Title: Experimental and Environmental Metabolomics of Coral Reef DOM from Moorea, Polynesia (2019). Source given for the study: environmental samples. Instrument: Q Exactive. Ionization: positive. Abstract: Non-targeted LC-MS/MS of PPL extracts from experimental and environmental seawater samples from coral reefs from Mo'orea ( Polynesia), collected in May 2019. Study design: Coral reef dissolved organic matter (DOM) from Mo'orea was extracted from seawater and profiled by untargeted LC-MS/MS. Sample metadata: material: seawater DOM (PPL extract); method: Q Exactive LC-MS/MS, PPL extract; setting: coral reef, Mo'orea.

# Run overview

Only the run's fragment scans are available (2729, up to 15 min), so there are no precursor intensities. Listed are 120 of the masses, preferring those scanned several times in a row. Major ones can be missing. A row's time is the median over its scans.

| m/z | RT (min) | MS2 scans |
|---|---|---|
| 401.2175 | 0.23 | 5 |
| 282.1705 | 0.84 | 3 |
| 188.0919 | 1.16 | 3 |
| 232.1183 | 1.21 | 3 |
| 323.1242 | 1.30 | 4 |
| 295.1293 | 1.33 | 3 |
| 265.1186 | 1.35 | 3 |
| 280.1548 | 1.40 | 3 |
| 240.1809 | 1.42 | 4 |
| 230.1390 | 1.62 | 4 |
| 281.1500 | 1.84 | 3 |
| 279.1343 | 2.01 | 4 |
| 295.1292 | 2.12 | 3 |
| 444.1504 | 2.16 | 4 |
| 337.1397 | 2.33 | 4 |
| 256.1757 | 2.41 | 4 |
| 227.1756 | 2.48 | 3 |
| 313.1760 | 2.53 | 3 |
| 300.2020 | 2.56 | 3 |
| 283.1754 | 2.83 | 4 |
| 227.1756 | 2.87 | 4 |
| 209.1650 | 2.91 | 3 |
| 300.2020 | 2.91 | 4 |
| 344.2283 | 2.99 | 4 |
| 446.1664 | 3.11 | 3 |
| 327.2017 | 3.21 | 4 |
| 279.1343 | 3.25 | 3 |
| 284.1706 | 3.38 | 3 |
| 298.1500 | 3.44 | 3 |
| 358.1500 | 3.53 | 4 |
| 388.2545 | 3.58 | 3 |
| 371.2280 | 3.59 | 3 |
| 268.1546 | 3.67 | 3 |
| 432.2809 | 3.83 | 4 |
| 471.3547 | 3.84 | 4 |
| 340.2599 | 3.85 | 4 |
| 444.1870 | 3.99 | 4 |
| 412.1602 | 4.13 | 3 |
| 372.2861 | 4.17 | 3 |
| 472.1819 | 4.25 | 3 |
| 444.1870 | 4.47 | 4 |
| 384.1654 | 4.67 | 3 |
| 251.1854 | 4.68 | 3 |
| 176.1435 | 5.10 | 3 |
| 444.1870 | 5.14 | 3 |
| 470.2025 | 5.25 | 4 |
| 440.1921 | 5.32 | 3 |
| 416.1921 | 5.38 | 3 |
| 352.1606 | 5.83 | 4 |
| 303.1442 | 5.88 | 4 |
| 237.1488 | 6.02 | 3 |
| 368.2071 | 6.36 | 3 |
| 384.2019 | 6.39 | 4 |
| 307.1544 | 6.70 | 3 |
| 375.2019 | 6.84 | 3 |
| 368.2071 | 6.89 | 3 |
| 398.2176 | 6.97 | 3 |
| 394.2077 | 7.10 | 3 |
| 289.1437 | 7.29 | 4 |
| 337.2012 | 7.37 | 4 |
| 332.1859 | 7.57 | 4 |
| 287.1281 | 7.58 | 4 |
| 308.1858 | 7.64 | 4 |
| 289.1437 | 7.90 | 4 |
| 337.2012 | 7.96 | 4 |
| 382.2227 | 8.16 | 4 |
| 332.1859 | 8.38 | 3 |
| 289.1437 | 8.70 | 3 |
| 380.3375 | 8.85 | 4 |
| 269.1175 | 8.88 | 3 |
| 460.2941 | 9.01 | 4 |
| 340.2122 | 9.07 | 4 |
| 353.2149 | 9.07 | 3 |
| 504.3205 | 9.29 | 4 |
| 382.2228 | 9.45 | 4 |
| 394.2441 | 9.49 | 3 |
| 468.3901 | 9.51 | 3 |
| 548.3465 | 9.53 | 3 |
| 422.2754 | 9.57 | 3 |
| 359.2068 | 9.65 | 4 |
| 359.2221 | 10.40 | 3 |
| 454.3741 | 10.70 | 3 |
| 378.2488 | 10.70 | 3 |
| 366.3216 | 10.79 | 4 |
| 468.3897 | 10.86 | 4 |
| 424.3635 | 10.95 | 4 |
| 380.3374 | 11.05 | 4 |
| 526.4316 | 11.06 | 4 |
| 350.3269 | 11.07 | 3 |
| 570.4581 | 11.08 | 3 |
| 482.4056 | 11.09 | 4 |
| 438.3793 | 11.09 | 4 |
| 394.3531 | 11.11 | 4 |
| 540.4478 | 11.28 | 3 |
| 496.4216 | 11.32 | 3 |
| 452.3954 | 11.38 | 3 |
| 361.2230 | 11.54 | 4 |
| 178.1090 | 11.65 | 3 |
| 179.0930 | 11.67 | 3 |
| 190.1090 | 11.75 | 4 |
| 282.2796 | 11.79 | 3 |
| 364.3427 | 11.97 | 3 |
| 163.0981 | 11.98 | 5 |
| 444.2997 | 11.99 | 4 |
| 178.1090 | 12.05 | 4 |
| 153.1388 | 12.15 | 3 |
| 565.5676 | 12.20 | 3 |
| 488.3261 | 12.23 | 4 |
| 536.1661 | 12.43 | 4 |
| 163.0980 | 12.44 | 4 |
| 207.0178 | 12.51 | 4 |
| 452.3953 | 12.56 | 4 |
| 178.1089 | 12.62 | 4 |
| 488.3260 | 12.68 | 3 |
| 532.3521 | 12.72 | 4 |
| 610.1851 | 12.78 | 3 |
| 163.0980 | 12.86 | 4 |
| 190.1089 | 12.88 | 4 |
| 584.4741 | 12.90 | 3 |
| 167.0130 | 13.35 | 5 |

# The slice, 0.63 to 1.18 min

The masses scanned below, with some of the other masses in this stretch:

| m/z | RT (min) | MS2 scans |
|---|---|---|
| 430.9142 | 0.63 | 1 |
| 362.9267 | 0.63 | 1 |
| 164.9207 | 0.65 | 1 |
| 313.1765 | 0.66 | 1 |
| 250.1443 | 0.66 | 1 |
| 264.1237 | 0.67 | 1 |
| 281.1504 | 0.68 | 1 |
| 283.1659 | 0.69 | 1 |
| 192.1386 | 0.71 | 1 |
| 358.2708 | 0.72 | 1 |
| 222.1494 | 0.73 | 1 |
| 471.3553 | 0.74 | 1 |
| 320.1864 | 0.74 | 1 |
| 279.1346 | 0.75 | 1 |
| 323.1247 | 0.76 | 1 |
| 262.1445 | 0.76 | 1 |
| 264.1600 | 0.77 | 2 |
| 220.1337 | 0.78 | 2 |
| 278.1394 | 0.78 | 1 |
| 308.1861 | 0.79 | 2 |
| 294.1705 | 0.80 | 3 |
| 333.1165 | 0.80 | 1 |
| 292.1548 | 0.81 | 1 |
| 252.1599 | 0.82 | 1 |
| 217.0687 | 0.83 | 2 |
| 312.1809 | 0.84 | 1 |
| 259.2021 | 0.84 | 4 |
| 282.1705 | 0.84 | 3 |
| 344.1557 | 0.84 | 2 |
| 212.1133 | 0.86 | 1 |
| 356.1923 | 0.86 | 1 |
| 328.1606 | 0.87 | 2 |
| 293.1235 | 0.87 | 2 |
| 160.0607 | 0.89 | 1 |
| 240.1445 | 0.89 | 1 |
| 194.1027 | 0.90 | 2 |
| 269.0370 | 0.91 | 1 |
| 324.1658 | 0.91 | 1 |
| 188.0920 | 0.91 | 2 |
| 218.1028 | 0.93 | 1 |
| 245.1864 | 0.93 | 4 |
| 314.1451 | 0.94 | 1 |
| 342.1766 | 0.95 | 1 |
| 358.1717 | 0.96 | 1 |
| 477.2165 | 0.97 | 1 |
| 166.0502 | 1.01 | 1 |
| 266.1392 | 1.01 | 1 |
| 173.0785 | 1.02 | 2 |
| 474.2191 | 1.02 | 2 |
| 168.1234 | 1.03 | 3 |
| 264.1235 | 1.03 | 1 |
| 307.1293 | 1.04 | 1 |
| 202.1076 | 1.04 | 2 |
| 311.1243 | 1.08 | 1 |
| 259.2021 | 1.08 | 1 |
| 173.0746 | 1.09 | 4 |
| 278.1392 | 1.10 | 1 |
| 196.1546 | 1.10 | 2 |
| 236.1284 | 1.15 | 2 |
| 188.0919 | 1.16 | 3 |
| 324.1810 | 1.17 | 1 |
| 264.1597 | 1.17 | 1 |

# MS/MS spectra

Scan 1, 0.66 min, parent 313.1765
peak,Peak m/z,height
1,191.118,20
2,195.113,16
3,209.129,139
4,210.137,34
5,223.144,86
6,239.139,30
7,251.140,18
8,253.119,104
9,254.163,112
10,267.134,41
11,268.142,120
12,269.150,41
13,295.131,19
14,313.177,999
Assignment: Ion formula probably C15H25N2O5+. Confidence 0.75.
Peak formulas, by exact mass: 313.177 C15H25N2O5+ precursor | 269.150 C13H21N2O4+ (loss of C2H4O) | 268.142 C13H20N2O4+• | 267.134 C13H19N2O4+ (loss of C2H6O) | 254.163 C13H22N2O3+• | 253.119 C12H17N2O4+ (loss of C3H8O) | 251.140 C13H19N2O3+ (loss of C2H6O2) | 239.139 C12H19N2O3+ (loss of C3H6O2) | 223.144 C12H19N2O2+ (loss of C3H6O3) | 210.137 C11H18N2O2+• | 209.129 C11H17N2O2+ | 195.113 C10H15N2O2+ | 191.118 C11H15N2O+

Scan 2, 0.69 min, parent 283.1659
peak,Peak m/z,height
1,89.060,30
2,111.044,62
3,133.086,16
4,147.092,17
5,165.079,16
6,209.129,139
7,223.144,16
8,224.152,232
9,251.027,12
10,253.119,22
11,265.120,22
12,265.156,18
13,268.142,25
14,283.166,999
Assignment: Ion formula probably C14H23N2O4+. Confidence 0.55.
Peak formulas, by exact mass: 283.166 C14H23N2O4+ precursor | 268.142 C13H20N2O4+• | 265.156 C14H21N2O3+ (loss of H2O) | 253.119 C12H17N2O4+ (loss of C2H6) | 224.152 C12H20N2O2+• | 223.144 C12H19N2O2+ (loss of C2H4O2) | 209.129 C11H17N2O2+ (loss of C3H6O2) | 147.092 C9H11N2+ | 111.044 C6H7O2+

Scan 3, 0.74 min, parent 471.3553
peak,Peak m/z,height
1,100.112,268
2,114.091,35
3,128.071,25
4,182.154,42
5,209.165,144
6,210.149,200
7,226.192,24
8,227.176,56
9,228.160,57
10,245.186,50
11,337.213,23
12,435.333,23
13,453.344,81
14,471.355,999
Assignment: [M+H]+ of C24H46N4O5; a weak lead is NCCCCCCNC(=O)CCCCC(=O)NCCCCCCNC(=O)CCCCC(=O)O or something close to it. Confidence 0.52.
Peak formulas, by exact mass: 471.355 C24H47N4O5+ precursor | 453.344 C24H45N4O4+ (loss of H2O) | 435.333 C24H43N4O3+ (loss of 2 H2O) | 245.186 C12H25N2O3+ | 228.160 C12H22NO3+ | 227.176 C12H23N2O2+ | 226.192 C12H24N3O+ | 210.149 C12H20NO2+ | 209.165 C12H21N2O+ | 182.154 C11H20NO+ | 128.071 C6H10NO2+ | 114.091 C6H12NO+ | 100.112 C6H14N+
Possible structures for C24H46N4O5 [M+H]+ (probability): NCCCCCCNC(=O)CCCCC(=O)NCCCCCCNC(=O)CCCCC(=O)O 23% | not listed 77%

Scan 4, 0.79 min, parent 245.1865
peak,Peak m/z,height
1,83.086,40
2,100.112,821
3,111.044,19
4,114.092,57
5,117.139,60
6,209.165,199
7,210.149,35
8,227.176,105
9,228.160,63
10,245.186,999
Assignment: Ion formula C12H25N2O3+; adduct and structure open. Confidence 1.00.
Peak formulas, by exact mass: 245.186 C12H25N2O3+ precursor | 228.160 C12H22NO3+ (loss of NH3) | 227.176 C12H23N2O2+ (loss of H2O) | 210.149 C12H20NO2+ (loss of H2O + NH3) | 209.165 C12H21N2O+ (loss of 2 H2O) | 117.139 C6H17N2+ | 114.092 C6H12NO+ | 100.112 C6H14N+ | 83.086 C6H11+

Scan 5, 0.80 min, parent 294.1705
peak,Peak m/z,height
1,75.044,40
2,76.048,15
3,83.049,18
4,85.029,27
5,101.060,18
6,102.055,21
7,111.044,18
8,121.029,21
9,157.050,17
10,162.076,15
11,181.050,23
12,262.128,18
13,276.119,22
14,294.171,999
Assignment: Ion formula C16H24NO4+; adduct and structure open. Confidence 0.99.
Peak formulas, by exact mass: 294.171 C16H24NO4+ precursor | 181.050 C9H9O4+ | 162.076 C6H12NO4+ | 157.050 C7H9O4+ | 121.029 C7H5O2+ | 111.044 C6H7O2+ | 102.055 C4H8NO2+ | 101.060 C5H9O2+ | 85.029 C4H5O2+ | 83.049 C5H7O+ | 75.044 C3H7O2+

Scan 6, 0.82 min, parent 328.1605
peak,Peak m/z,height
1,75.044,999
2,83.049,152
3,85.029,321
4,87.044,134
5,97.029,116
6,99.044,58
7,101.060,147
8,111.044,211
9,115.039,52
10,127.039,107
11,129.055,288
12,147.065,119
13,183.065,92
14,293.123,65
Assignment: Likely formula C12H22O9 ([M+NH4]+, ion C12H26NO9+). Confidence 0.99.
Peak formulas, by exact mass: 293.123 C12H21O8+ (loss of H2O + NH3) | 183.065 C9H11O4+ | 147.065 C6H11O4+ | 129.055 C6H9O3+ | 127.039 C6H7O3+ | 115.039 C5H7O3+ | 111.044 C6H7O2+ | 101.060 C5H9O2+ | 99.044 C5H7O2+ | 97.029 C5H5O2+ | 87.044 C4H7O2+ | 85.029 C4H5O2+ | 83.049 C5H7O+ | 75.044 C3H7O2+

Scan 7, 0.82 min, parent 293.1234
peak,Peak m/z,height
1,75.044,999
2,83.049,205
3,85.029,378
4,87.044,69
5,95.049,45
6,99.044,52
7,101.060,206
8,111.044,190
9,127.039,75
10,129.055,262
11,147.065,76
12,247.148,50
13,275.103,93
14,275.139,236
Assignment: Elutes with scan 6, and together they fit one molecule, C12H22O9, as [M+NH4]+ there and [M+H-H2O]+ here. So this ion is probably C12H21O8+.
Peak formulas, by exact mass: 147.065 C6H11O4+ | 129.055 C6H9O3+ | 127.039 C6H7O3+ | 111.044 C6H7O2+ | 101.060 C5H9O2+ | 99.044 C5H7O2+ | 95.049 C6H7O+ | 87.044 C4H7O2+ | 85.029 C4H5O2+ | 83.049 C5H7O+ | 75.044 C3H7O2+
Possible structures for C12H22O9 [M+H-H2O]+ (probability): alpha-Rha-(1->2)-Rha, CC1OC(OC2C(O)OC(C)C(O)C2O)C(O)C(O)C1O 6% | alpha-Rhap-(1->3)-Rhap, CC1OC(OC2C(O)C(C)OC(O)C2O)C(O)C(O)C1O 5% | not listed 89%

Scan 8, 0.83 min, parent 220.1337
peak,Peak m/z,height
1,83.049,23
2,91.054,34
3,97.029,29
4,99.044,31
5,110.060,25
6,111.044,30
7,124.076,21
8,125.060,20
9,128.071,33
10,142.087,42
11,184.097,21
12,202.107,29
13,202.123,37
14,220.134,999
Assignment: Ion formula C13H18NO2+; adduct and structure open. Confidence 0.97.
Peak formulas, by exact mass: 220.134 C13H18NO2+ precursor | 202.123 C13H16NO+ (loss of H2O) | 142.087 C7H12NO2+ (loss of C6H6) | 128.071 C6H10NO2+ (loss of C7H8) | 125.060 C7H9O2+ (loss of C6H9N) | 124.076 C7H10NO+ (loss of C6H8O) | 111.044 C6H7O2+ | 110.060 C6H8NO+ | 99.044 C5H7O2+ | 97.029 C5H5O2+ | 91.054 C7H7+ | 83.049 C5H7O+

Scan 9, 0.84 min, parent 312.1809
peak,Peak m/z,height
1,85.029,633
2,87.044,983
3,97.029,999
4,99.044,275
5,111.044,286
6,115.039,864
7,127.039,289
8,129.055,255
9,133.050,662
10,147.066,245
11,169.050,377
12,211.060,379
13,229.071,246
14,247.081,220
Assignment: Ion formula C16H26NO5+; adduct and structure open. Confidence 0.95.
Peak formulas, by exact mass: 211.060 C10H11O5+ | 169.050 C8H9O4+ | 147.066 C6H11O4+ | 133.050 C5H9O4+ | 129.055 C6H9O3+ | 127.039 C6H7O3+ | 115.039 C5H7O3+ | 111.044 C6H7O2+ | 99.044 C5H7O2+ | 97.029 C5H5O2+ | 87.044 C4H7O2+ | 85.029 C4H5O2+

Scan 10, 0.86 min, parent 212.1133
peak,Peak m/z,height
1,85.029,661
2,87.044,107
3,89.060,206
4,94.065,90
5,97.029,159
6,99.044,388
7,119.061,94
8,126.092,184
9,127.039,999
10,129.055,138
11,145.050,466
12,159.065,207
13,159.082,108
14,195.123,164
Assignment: Likely formula C7H14O6 ([M+NH4]+, ion C7H18NO6+). Confidence 0.98.
Peak formulas, by exact mass: 159.065 C7H11O4+ (loss of 2 H2O + NH3) | 145.050 C6H9O4+ | 129.055 C6H9O3+ | 127.039 C6H7O3+ | 99.044 C5H7O2+ | 97.029 C5H5O2+ | 89.060 C4H9O2+ | 87.044 C4H7O2+ | 85.029 C4H5O2+

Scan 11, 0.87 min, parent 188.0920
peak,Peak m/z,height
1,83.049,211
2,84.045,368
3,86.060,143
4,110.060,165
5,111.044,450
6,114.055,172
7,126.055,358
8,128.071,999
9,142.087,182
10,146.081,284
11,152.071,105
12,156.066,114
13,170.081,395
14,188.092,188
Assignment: Ion formula C8H14NO4+; adduct and structure open. Confidence 1.00. Class: Organooxygen compounds.
Peak formulas, by exact mass: 188.092 C8H14NO4+ precursor | 170.081 C8H12NO3+ (loss of H2O) | 156.066 C7H10NO3+ (loss of CH4O) | 152.071 C8H10NO2+ (loss of 2 H2O) | 146.081 C6H12NO3+ (loss of C2H2O) | 142.087 C7H12NO2+ (loss of CH2O2) | 128.071 C6H10NO2+ (loss of C2H4O2) | 126.055 C6H8NO2+ (loss of C2H6O2) | 114.055 C5H8NO2+ (loss of C3H6O2) | 111.044 C6H7O2+ (loss of C2H7NO2) | 110.060 C6H8NO+ (loss of C2H6O3) | 86.060 C4H8NO+ | 84.045 C4H6NO+ | 83.049 C5H7O+

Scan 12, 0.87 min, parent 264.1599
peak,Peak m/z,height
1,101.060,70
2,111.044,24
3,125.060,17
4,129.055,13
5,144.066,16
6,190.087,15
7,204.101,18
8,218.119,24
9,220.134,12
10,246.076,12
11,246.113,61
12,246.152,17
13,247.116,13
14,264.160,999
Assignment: Ion formula C15H22NO3+; adduct and structure open. Confidence 0.94.
Peak formulas, by exact mass: 264.160 C15H22NO3+ precursor | 220.134 C13H18NO2+ (loss of C2H4O) | 218.119 C13H16NO2+ (loss of C2H6O) | 204.101 C12H14NO2+ (loss of C3H8O) | 190.087 C11H12NO2+ (loss of C4H10O) | 144.066 C6H10NO3+ | 129.055 C6H9O3+ | 125.060 C7H9O2+ | 111.044 C6H7O2+ | 101.060 C5H9O2+

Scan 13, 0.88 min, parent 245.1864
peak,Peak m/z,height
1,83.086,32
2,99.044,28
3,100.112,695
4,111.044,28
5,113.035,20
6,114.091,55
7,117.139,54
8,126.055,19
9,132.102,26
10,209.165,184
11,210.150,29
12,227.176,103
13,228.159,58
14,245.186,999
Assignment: Likely formula C12H24N2O3 ([M+H]+, ion C12H25N2O3+). Confidence 0.96.
Peak formulas, by exact mass: 245.186 C12H25N2O3+ precursor | 228.159 C12H22NO3+ (loss of NH3) | 227.176 C12H23N2O2+ (loss of H2O) | 210.150 C12H20NO2+ (loss of H2O + NH3) | 209.165 C12H21N2O+ (loss of 2 H2O) | 117.139 C6H17N2+ | 114.091 C6H12NO+ | 111.044 C6H7O2+ | 100.112 C6H14N+ | 83.086 C6H11+
Possible structures for C12H24N2O3 [M+H]+ (probability): 6-(6-aminohexylamino)-6-oxohexanoic acid, NCCCCCCNC(=O)CCCCC(=O)O (in silico) 9% | N-(6-aminohexanoyl)-6-aminohexanoic acid, NCCCCCC(=O)NCCCCCC(=O)O 4% | not listed 87%

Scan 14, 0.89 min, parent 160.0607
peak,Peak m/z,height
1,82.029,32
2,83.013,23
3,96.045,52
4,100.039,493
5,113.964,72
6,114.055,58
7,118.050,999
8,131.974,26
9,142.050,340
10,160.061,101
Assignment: Ion formula C6H10NO4+; adduct and structure open. Confidence 1.00.
Peak formulas, by exact mass: 160.061 C6H10NO4+ precursor | 142.050 C6H8NO3+ (loss of H2O) | 118.050 C4H8NO3+ (loss of C2H2O) | 114.055 C5H8NO2+ (loss of CH2O2) | 100.039 C4H6NO2+ (loss of C2H4O2) | 96.045 C5H6NO+ (loss of CH2O2 + H2O)

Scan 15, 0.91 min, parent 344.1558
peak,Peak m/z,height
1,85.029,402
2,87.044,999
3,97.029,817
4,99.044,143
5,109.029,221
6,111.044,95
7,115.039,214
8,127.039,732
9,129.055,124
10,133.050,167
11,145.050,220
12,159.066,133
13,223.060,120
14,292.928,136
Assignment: Likely formula C12H22O10 ([M+NH4]+, ion C12H26NO10+). Confidence 1.00. Class: Organooxygen compounds.
Peak formulas, by exact mass: 159.066 C7H11O4+ | 145.050 C6H9O4+ | 133.050 C5H9O4+ | 129.055 C6H9O3+ | 127.039 C6H7O3+ | 115.039 C5H7O3+ | 111.044 C6H7O2+ | 109.029 C6H5O2+ | 99.044 C5H7O2+ | 97.029 C5H5O2+ | 87.044 C4H7O2+ | 85.029 C4H5O2+

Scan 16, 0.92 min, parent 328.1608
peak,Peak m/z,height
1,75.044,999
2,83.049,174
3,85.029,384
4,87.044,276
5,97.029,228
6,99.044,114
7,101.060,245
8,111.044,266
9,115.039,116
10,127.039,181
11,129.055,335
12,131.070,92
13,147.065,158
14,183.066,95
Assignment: Likely formula C12H22O9 ([M+NH4]+, ion C12H26NO9+). Confidence 0.93. Class: Organooxygen compounds.
Peak formulas, by exact mass: 183.066 C9H11O4+ | 147.065 C6H11O4+ | 131.070 C6H11O3+ | 129.055 C6H9O3+ | 127.039 C6H7O3+ | 115.039 C5H7O3+ | 111.044 C6H7O2+ | 101.060 C5H9O2+ | 99.044 C5H7O2+ | 97.029 C5H5O2+ | 87.044 C4H7O2+ | 85.029 C4H5O2+ | 83.049 C5H7O+ | 75.044 C3H7O2+

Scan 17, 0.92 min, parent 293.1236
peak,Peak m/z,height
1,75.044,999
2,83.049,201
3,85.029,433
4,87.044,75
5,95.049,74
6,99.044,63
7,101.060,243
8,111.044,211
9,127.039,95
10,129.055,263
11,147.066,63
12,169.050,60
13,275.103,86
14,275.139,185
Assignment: Appears at about the same time as scan 6, and the two masses fit one molecule, C12H22O9, as [M+NH4]+ there and [M+H-H2O]+ here. That would make the ion C12H21O8+.
Peak formulas, by exact mass: 147.066 C6H11O4+ | 129.055 C6H9O3+ | 127.039 C6H7O3+ | 111.044 C6H7O2+ | 101.060 C5H9O2+ | 99.044 C5H7O2+ | 95.049 C6H7O+ | 87.044 C4H7O2+ | 85.029 C4H5O2+ | 83.049 C5H7O+ | 75.044 C3H7O2+
Possible structures for C12H22O9 [M+H-H2O]+ (probability): alpha-Rha-(1->2)-Rha, CC1OC(OC2C(O)OC(C)C(O)C2O)C(O)C(O)C1O 6% | alpha-Rhap-(1->3)-Rhap, CC1OC(OC2C(O)C(C)OC(O)C2O)C(O)C(O)C1O 5% | not listed 89%

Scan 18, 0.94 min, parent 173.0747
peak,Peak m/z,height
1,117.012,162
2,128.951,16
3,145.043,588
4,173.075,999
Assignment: Likely formula C7H12N2OS ([M+H]+, ion C7H13N2OS+). Confidence 0.95.
Peak formulas, by exact mass: 173.075 C7H13N2OS+ precursor | 145.043 C5H9N2OS+ (loss of C2H4) | 117.012 C3H5N2OS+ (loss of C4H8)

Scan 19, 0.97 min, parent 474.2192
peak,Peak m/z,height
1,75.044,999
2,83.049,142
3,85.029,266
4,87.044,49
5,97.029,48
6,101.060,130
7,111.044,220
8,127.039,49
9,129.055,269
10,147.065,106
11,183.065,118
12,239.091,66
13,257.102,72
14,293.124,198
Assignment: Likely formula C18H32O13 ([M+NH4]+, ion C18H36NO13+). Confidence 1.00.
Peak formulas, by exact mass: 293.124 C12H21O8+ | 257.102 C12H17O6+ | 239.091 C12H15O5+ | 183.065 C9H11O4+ | 147.065 C6H11O4+ | 129.055 C6H9O3+ | 127.039 C6H7O3+ | 111.044 C6H7O2+ | 101.060 C5H9O2+ | 97.029 C5H5O2+ | 87.044 C4H7O2+ | 85.029 C4H5O2+ | 83.049 C5H7O+ | 75.044 C3H7O2+

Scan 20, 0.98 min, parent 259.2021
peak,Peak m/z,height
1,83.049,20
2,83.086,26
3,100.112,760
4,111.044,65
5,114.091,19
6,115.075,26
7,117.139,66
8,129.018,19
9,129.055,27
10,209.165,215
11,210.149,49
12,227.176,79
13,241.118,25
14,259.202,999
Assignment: Likely formula C13H26N2O3 ([M+H]+, ion C13H27N2O3+). Confidence 0.97. Class: Fatty Acyls.
Peak formulas, by exact mass: 259.202 C13H27N2O3+ precursor | 227.176 C12H23N2O2+ (loss of CH4O) | 210.149 C12H20NO2+ | 209.165 C12H21N2O+ | 117.139 C6H17N2+ | 111.044 C6H7O2+ | 100.112 C6H14N+
Possible structures for C13H26N2O3 [M+H]+ (probability): methyl 6-(6-aminohexylamino)-6-oxohexanoate, COC(=O)CCCCC(=O)NCCCCCCN 45% | 7-(6-aminohexylamino)-7-oxoheptanoic acid, NCCCCCCNC(=O)CCCCCC(=O)O 18% | not listed 37%

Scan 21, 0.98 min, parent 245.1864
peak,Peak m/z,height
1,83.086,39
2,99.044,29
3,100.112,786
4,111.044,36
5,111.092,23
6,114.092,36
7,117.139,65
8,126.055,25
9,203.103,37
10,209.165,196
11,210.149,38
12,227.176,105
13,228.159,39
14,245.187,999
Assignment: Likely formula C12H24N2O3 ([M+H]+, ion C12H25N2O3+). Confidence 0.96.
Peak formulas, by exact mass: 245.187 C12H25N2O3+ precursor | 228.159 C12H22NO3+ (loss of NH3) | 227.176 C12H23N2O2+ (loss of H2O) | 210.149 C12H20NO2+ (loss of H2O + NH3) | 209.165 C12H21N2O+ (loss of 2 H2O) | 117.139 C6H17N2+ | 114.092 C6H12NO+ | 111.044 C6H7O2+ | 100.112 C6H14N+ | 83.086 C6H11+
Possible structures for C12H24N2O3 [M+H]+ (probability): 6-(6-aminohexylamino)-6-oxohexanoic acid, NCCCCCCNC(=O)CCCCC(=O)O (in silico) 22% | not listed 78%

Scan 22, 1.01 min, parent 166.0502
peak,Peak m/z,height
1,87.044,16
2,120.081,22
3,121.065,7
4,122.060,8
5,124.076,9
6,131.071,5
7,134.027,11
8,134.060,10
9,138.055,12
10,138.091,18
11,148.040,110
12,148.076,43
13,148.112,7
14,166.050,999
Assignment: Ion formula probably C8H8NO3+. Confidence 0.55.
Peak formulas, by exact mass: 166.050 C8H8NO3+ precursor | 148.040 C8H6NO2+ (loss of H2O) | 138.055 C7H8NO2+ (loss of CO) | 122.060 C7H8NO+ (loss of CO2)
Possible structures for C8H7NO3 [M+H]+ (probability): Noradrenochrome oxidised, O=C1C=C2C(=NCC2O)CC1=O 13% | Formylanthranilic acid, O=CNc1ccccc1C(=O)O 5% | not listed 82%

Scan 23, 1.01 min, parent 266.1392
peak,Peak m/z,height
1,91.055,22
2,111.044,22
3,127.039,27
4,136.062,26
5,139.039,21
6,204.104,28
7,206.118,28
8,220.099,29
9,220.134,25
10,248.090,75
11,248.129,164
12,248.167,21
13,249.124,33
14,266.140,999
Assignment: Ion formula C14H20NO4+; adduct and structure open. Confidence 0.92.
Peak formulas, by exact mass: 266.140 C14H20NO4+ precursor | 248.129 C14H18NO3+ (loss of H2O) | 220.134 C13H18NO2+ (loss of CH2O2) | 206.118 C12H16NO2+ (loss of C2H4O2) | 139.039 C7H7O3+ | 127.039 C6H7O3+ | 111.044 C6H7O2+ | 91.055 C7H7+

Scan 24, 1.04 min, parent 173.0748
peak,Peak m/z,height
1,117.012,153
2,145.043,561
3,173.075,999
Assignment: Likely formula C7H12N2OS ([M+H]+, ion C7H13N2OS+). Confidence 0.91.
Peak formulas, by exact mass: 173.075 C7H13N2OS+ precursor | 145.043 C5H9N2OS+ (loss of C2H4) | 117.012 C3H5N2OS+ (loss of C4H8)

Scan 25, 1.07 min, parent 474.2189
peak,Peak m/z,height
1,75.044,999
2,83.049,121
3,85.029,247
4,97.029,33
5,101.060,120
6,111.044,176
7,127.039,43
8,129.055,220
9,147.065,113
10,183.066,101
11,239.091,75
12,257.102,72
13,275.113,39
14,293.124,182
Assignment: Likely formula C18H32O13 ([M+NH4]+, ion C18H36NO13+). Confidence 1.00.
Peak formulas, by exact mass: 293.124 C12H21O8+ | 257.102 C12H17O6+ | 239.091 C12H15O5+ | 183.066 C9H11O4+ | 147.065 C6H11O4+ | 129.055 C6H9O3+ | 127.039 C6H7O3+ | 111.044 C6H7O2+ | 101.060 C5H9O2+ | 85.029 C4H5O2+ | 83.049 C5H7O+ | 75.044 C3H7O2+

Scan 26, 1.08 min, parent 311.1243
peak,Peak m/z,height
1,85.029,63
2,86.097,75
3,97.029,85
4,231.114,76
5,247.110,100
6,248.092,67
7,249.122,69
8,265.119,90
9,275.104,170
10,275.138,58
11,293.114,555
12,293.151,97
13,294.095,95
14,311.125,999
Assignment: Likely formula C14H18N2O6 ([M+H]+, ion C14H19N2O6+). Confidence 0.85.
Peak formulas, by exact mass: 311.125 C14H19N2O6+ precursor | 293.114 C14H17N2O5+ (loss of H2O) | 275.104 C14H15N2O4+ (loss of 2 H2O) | 265.119 C13H17N2O4+ (loss of CH2O2) | 248.092 C13H14NO4+ (loss of CH5NO2) | 231.114 C13H15N2O2+ (loss of CH4O4) | 97.029 C5H5O2+ | 86.097 C5H12N+ | 85.029 C4H5O2+

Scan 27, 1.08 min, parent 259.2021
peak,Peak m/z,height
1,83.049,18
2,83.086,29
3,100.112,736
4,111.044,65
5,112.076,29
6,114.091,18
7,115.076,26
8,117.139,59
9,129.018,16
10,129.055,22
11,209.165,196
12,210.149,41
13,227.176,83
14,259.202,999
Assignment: Likely formula C13H26N2O3 ([M+H]+, ion C13H27N2O3+). Confidence 0.98. Class: Fatty Acyls.
Peak formulas, by exact mass: 259.202 C13H27N2O3+ precursor | 227.176 C12H23N2O2+ (loss of CH4O) | 210.149 C12H20NO2+ | 209.165 C12H21N2O+ | 117.139 C6H17N2+ | 111.044 C6H7O2+ | 100.112 C6H14N+
Possible structures for C13H26N2O3 [M+H]+ (probability): methyl 6-(6-aminohexylamino)-6-oxohexanoate, COC(=O)CCCCC(=O)NCCCCCCN 45% | 7-(6-aminohexylamino)-7-oxoheptanoic acid, NCCCCCCNC(=O)CCCCCC(=O)O 18% | not listed 37%

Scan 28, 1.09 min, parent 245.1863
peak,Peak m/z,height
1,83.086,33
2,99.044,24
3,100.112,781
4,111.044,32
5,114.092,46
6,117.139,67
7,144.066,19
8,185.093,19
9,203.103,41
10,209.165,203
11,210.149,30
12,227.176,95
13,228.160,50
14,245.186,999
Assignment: Likely formula C12H24N2O3 ([M+H]+, ion C12H25N2O3+). Confidence 0.97.
Peak formulas, by exact mass: 245.186 C12H25N2O3+ precursor | 228.160 C12H22NO3+ (loss of NH3) | 227.176 C12H23N2O2+ (loss of H2O) | 209.165 C12H21N2O+ (loss of 2 H2O) | 117.139 C6H17N2+ | 114.092 C6H12NO+ | 111.044 C6H7O2+ | 100.112 C6H14N+ | 83.086 C6H11+
Possible structures for C12H24N2O3 [M+H]+ (probability): 6-(6-aminohexylamino)-6-oxohexanoic acid, NCCCCCCNC(=O)CCCCC(=O)O (in silico) 22% | not listed 78%

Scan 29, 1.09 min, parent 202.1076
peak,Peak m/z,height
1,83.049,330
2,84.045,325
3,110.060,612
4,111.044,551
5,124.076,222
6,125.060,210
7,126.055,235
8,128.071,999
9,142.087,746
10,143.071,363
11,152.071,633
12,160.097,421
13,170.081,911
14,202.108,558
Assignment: Ion formula C9H16NO4+; adduct and structure open. Confidence 1.00.
Peak formulas, by exact mass: 202.108 C9H16NO4+ precursor | 170.081 C8H12NO3+ (loss of CH4O) | 160.097 C7H14NO3+ (loss of C2H2O) | 152.071 C8H10NO2+ | 143.071 C7H11O3+ (loss of C2H5NO) | 142.087 C7H12NO2+ (loss of C2H4O2) | 128.071 C6H10NO2+ (loss of C3H6O2) | 126.055 C6H8NO2+ (loss of C3H8O2) | 125.060 C7H9O2+ (loss of C2H7NO2) | 124.076 C7H10NO+ (loss of C2H6O3) | 111.044 C6H7O2+ (loss of C3H9NO2) | 110.060 C6H8NO+ (loss of C3H8O3) | 84.045 C4H6NO+ | 83.049 C5H7O+

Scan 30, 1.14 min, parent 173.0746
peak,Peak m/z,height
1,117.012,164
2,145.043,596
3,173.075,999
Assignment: Likely formula C7H12N2OS ([M+H]+, ion C7H13N2OS+). Confidence 0.95.
Peak formulas, by exact mass: 173.075 C7H13N2OS+ precursor | 145.043 C5H9N2OS+ (loss of C2H4) | 117.012 C3H5N2OS+ (loss of C4H8)

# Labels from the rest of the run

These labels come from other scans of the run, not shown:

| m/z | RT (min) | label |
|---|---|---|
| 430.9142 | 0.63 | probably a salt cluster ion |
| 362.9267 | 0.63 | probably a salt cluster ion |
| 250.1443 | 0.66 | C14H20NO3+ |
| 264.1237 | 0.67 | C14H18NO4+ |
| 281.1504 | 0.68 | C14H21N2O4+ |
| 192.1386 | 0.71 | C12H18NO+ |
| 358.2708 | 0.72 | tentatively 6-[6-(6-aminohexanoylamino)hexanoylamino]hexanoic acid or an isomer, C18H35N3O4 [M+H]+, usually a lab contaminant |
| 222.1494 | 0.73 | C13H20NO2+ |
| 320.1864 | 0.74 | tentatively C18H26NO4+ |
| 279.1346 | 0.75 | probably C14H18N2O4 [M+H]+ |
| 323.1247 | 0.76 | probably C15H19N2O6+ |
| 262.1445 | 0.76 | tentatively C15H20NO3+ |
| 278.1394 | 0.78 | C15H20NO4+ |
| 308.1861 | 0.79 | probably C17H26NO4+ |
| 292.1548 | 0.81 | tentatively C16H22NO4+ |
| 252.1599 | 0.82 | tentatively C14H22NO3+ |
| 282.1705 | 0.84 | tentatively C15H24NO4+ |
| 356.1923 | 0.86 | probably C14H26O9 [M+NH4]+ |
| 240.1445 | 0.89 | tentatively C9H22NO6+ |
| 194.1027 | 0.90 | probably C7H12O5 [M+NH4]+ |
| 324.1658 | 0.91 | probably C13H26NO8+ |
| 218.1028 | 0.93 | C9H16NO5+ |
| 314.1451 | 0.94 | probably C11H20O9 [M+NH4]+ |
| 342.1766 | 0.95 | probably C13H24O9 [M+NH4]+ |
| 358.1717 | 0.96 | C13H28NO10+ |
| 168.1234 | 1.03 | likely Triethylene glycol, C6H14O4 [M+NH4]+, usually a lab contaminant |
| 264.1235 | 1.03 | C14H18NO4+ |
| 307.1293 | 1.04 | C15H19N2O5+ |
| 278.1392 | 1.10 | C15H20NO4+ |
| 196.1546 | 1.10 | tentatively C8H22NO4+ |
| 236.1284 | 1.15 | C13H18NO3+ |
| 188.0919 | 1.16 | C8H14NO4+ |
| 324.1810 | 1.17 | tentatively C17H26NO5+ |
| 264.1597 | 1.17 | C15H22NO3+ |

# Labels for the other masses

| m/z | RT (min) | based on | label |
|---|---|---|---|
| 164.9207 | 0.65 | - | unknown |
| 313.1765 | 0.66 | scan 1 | tentatively C15H25N2O5+ |
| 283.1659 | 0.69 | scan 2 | tentatively C14H23N2O4+ |
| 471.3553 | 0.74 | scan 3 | tentatively NCCCCCCNC(=O)CCCCC(=O)NCCCCCCNC(=O)CCCCC(=O)O or an isomer, C24H46N4O5 [M+H]+, usually a lab contaminant |
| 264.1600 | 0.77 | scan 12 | C15H22NO3+ |
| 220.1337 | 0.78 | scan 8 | C13H18NO2+ |
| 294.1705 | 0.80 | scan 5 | C16H24NO4+ |
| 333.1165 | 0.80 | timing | probably [M+Na]+ of the molecule that gives 328.1606 (C12H22O9) |
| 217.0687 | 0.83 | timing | probably [M+Na]+ of the molecule that gives 212.1133 (C7H14O6) |
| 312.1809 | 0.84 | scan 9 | C16H26NO5+ |
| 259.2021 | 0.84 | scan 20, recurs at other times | probably C13H26N2O3 [M+H]+ (perhaps background, or a peak's tail) |
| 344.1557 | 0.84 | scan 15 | probably C12H22O10 [M+NH4]+ |
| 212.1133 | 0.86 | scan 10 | probably C7H14O6 [M+NH4]+ |
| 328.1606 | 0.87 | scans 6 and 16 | probably C12H22O9 [M+NH4]+ |
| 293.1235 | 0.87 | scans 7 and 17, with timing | probably [M+H-H2O]+ of the molecule that gives 328.1606 (C12H22O9) |
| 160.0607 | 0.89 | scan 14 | C6H10NO4+ |
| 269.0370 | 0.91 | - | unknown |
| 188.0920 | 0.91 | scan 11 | C8H14NO4+ |
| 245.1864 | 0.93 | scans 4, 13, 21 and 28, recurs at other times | probably C12H24N2O3 [M+H]+ (perhaps background, or a peak's tail) |
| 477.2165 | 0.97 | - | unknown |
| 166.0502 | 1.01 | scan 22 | tentatively C8H8NO3+ |
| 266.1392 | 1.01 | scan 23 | C14H20NO4+ |
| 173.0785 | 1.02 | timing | probably [M+Na]+ of the molecule that gives 168.1234 (likely Triethylene glycol), usually a lab contaminant |
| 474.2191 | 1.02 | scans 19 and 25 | probably C18H32O13 [M+NH4]+ |
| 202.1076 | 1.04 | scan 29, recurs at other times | C9H16NO4+ (perhaps background, or a peak's tail) |
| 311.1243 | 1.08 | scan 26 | probably C14H18N2O6 [M+H]+ |
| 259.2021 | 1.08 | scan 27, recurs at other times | probably C13H26N2O3 [M+H]+ (perhaps background, or a peak's tail) |
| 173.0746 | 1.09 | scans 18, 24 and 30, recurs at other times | probably C7H12N2OS [M+H]+ (perhaps background, or a peak's tail) |

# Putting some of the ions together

- At 0.86 min, 2 masses probably come from one molecule, C7H14O6: 212.1133 [M+NH4]+ and 217.0687 [M+Na]+.
- At 0.87 min, 3 masses probably come from one molecule, C12H22O9: 328.1606 [M+NH4]+, 333.1165 [M+Na]+ and 293.1235 [M+H-H2O]+.
- At 1.03 min, 2 masses probably come from one molecule, likely Triethylene glycol (C6H14O4), usually a lab contaminant: 168.1234 [M+NH4]+ and 173.0785 [M+Na]+.